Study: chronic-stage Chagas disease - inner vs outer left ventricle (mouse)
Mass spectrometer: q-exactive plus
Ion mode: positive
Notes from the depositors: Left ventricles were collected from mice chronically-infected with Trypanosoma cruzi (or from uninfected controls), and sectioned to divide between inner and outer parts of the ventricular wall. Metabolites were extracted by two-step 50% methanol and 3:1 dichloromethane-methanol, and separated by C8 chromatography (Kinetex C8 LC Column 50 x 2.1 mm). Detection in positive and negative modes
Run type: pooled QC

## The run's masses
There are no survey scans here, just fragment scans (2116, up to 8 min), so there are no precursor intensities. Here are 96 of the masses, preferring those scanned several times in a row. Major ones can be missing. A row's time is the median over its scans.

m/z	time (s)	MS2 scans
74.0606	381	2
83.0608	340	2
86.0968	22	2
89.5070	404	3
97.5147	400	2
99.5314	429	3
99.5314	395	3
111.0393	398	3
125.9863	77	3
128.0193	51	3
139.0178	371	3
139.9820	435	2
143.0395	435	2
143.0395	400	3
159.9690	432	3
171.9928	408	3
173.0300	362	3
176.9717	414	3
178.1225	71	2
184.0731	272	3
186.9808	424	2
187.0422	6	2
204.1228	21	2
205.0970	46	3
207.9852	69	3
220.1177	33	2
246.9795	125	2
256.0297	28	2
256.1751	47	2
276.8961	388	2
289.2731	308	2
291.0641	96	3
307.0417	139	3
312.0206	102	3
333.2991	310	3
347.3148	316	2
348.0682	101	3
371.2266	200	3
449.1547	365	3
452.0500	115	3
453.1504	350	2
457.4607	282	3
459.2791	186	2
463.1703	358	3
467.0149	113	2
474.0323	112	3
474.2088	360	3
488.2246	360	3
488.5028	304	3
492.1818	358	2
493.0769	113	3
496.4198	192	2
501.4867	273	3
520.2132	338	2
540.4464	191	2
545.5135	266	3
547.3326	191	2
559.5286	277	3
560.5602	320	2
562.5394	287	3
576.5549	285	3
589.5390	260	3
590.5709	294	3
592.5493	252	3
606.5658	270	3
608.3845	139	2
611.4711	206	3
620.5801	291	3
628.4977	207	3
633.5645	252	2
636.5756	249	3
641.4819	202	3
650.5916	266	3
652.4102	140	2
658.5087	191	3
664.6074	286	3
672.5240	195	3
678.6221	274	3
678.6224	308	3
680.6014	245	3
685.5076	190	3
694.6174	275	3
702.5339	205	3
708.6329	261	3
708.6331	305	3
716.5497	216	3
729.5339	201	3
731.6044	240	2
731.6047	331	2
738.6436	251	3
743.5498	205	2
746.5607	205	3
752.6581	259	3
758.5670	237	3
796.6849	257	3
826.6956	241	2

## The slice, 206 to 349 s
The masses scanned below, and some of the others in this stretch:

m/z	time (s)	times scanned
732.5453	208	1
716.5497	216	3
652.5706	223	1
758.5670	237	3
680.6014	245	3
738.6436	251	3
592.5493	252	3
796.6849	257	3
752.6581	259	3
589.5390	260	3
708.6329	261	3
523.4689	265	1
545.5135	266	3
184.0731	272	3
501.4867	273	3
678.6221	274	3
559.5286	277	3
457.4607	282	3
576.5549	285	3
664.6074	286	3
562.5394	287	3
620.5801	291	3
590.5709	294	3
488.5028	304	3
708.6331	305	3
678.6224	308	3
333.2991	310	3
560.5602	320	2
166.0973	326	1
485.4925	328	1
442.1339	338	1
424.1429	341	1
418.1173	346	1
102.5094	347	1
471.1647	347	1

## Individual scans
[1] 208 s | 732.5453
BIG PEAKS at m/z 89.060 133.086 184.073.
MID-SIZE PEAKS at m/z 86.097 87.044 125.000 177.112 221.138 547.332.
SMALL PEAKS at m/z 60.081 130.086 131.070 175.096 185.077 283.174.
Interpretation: Low-mass fragments fit 89.060 C4H9O2+, 87.044 C4H7O2+, 86.097 C5H12N+. Possible markers: 89.060 (polyethylene glycol unit). Formula: undetermined. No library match.

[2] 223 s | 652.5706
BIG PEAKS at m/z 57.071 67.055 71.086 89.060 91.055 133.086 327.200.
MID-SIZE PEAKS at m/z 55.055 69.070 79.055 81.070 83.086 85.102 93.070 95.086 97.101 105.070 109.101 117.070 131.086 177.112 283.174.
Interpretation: Assigned ions: 327.200 C14H31O8+, 91.055 C7H7+, 71.086 C5H11+, 57.071 C4H9+. C36H78NO8+; most likely C36H74O8 as [M+NH4]+. No structure assigned. (p = 0.72).
Structure candidates for C36H74O8 [M+NH4]+, most likely first:
CCCCCCCCCCCCCCCCCCCCCCOCCOCCOCCOCCOCCOCCOCCO (in silico) 0.12
CCCCCCCCCCCCOCCOCCOCCOCCOCCOCCOCCOCCCCCCCCCC 0.05
none of these 0.83

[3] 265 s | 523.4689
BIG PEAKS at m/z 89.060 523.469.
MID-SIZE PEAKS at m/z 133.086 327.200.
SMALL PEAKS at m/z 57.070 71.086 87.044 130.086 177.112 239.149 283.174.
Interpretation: C31H64NaO4+; most likely C31H64O4 as [M+Na]+. No structure assigned. (p = 0.82) Likely class: Organooxygen compounds. This ion alone may not settle the call.

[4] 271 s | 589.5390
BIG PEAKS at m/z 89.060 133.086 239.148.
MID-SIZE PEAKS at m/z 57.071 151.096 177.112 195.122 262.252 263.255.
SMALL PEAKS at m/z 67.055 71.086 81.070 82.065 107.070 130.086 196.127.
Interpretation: Low-mass fragments fit 89.060 C4H9O2+, 57.071 C4H9+. Possible markers: 89.060 (polyethylene glycol unit). Formula: undetermined. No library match.

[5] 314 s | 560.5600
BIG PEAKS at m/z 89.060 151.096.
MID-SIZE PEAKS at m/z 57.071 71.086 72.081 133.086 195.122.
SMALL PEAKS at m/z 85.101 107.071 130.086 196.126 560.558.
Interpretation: Fragments: 151.096 C6H15O4+, 107.071 C4H11O3+, 71.086 C5H11+, 57.071 C4H9+. Tentatively 2-[2-(2-octacosoxyethoxy)ethoxy]ethanol, CCCCCCCCCCCCCCCCCCCCCCCCCCCCOCCOCCOCCO or a related isomer (C34H70O4, [M+NH4]+). (p = 0.56) Likely class: Organooxygen compounds.

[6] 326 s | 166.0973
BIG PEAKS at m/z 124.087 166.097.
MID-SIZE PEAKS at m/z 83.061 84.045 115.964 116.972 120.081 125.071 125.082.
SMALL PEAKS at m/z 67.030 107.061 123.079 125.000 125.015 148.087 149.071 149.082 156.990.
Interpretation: Mass differences fit C2H2O to 124.087. Peaks explained: 124.087 C6H10N3+, 84.045 C4H6NO+. C8H12N3O+; most likely C8H11N3O as [M+H]+. No structure assigned. (p = 0.86).
Structure candidates for C8H11N3O [M+H]+, most likely first:
N-(2,5-dimethylpyrimidin-4-yl)acetamide, CC(=O)Nc1nc(C)ncc1C (in silico) 0.09
CC(=O)Nc1cnc(C)nc1C (in silico) 0.04
CC(=O)Nc1nc(C)cnc1C (in silico) 0.04
none of these 0.83

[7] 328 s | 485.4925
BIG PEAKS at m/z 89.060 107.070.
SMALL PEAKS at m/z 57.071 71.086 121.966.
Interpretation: Low-mass fragments fit 107.070 C4H11O3+, 89.060 C4H9O2+. Possible markers: 89.060 (polyethylene glycol unit). Tentative formulas, best first: C31H65O3+, score 0.89. The first would be C31H64O3 as [M+H]+. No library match.

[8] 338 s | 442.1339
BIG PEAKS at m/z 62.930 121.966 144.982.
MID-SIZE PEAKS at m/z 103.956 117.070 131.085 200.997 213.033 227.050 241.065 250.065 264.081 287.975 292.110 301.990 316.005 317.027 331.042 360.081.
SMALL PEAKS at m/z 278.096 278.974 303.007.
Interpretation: Low-mass fragments fit 131.085 C10H11+, 117.070 C9H9+. Formula: undetermined. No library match.

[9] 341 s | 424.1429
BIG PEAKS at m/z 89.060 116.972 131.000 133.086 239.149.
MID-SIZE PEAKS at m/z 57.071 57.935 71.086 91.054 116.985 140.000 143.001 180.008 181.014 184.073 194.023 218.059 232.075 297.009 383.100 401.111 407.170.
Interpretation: Low-mass fragments fit 91.054 C7H7+, 89.060 C4H9O2+, 71.086 C5H11+, 57.071 C4H9+. Possible markers: 89.060 (polyethylene glycol unit). Formula: undetermined. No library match.

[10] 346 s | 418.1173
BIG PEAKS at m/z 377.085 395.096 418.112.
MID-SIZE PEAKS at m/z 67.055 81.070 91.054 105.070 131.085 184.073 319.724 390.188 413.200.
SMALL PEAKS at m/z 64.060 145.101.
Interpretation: Low-mass fragments fit 131.085 C10H11+, 105.070 C8H9+, 91.054 C7H7+, 81.070 C6H9+, 67.055 C5H7+. Possible markers: 91.054 (benzyl or tropylium). Formula: undetermined. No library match.

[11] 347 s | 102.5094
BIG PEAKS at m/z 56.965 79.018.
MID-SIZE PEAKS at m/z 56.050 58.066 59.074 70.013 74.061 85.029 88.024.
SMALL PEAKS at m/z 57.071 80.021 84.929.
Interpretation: Formula: undetermined. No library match.

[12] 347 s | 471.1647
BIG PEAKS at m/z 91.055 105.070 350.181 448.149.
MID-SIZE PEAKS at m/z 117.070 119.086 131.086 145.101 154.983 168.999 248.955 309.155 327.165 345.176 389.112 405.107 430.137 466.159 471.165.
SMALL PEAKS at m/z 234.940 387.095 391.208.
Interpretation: Low-mass fragments fit 131.086 C10H11+, 119.086 C9H11+, 117.070 C9H9+, 105.070 C8H9+, 91.055 C7H7+. Possible markers: 91.055 (benzyl or tropylium). Formula: undetermined. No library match.

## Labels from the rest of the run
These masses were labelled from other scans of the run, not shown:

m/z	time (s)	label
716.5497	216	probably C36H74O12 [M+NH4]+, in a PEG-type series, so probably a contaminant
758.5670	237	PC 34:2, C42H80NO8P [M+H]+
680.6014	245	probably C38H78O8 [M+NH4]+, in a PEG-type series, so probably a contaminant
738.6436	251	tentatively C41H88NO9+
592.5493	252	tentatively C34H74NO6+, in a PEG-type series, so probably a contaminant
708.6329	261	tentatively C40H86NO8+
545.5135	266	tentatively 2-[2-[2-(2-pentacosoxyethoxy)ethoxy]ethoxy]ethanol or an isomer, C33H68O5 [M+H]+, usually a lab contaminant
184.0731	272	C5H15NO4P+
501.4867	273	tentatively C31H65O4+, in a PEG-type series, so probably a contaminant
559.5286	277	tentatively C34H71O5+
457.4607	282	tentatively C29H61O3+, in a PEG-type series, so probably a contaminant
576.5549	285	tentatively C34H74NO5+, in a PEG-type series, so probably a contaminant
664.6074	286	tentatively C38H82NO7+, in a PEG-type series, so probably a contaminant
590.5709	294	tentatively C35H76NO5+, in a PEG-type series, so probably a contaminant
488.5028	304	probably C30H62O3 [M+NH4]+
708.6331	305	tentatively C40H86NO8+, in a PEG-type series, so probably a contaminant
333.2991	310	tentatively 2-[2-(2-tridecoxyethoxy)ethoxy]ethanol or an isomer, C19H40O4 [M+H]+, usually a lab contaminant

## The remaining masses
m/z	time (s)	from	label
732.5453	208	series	likely a PEG-type polymer or detergent, one of a series 44.026 Da apart in neutral mass
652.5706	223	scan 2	probably C36H74O8 [M+NH4]+, in a PEG-type series, so probably a contaminant
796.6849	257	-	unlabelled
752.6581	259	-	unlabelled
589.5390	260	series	likely a PEG-type polymer or detergent, one of a series 44.026 Da apart in neutral mass
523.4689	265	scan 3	probably C31H64O4 [M+Na]+
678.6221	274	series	likely a PEG-type polymer or detergent, one of a series 44.026 Da apart in neutral mass
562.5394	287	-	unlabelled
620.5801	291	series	likely a PEG-type polymer or detergent, one of a series 44.026 Da apart in neutral mass
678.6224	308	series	likely a PEG-type polymer or detergent, one of a series 44.026 Da apart in neutral mass
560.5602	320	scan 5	tentatively 2-[2-(2-octacosoxyethoxy)ethoxy]ethanol or an isomer, C34H70O4 [M+NH4]+, usually a lab contaminant
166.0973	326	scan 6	probably C8H11N3O [M+H]+
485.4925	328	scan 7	unlabelled
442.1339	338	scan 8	unlabelled
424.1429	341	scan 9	unlabelled
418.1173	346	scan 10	unlabelled
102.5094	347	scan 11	unlabelled
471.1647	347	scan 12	unlabelled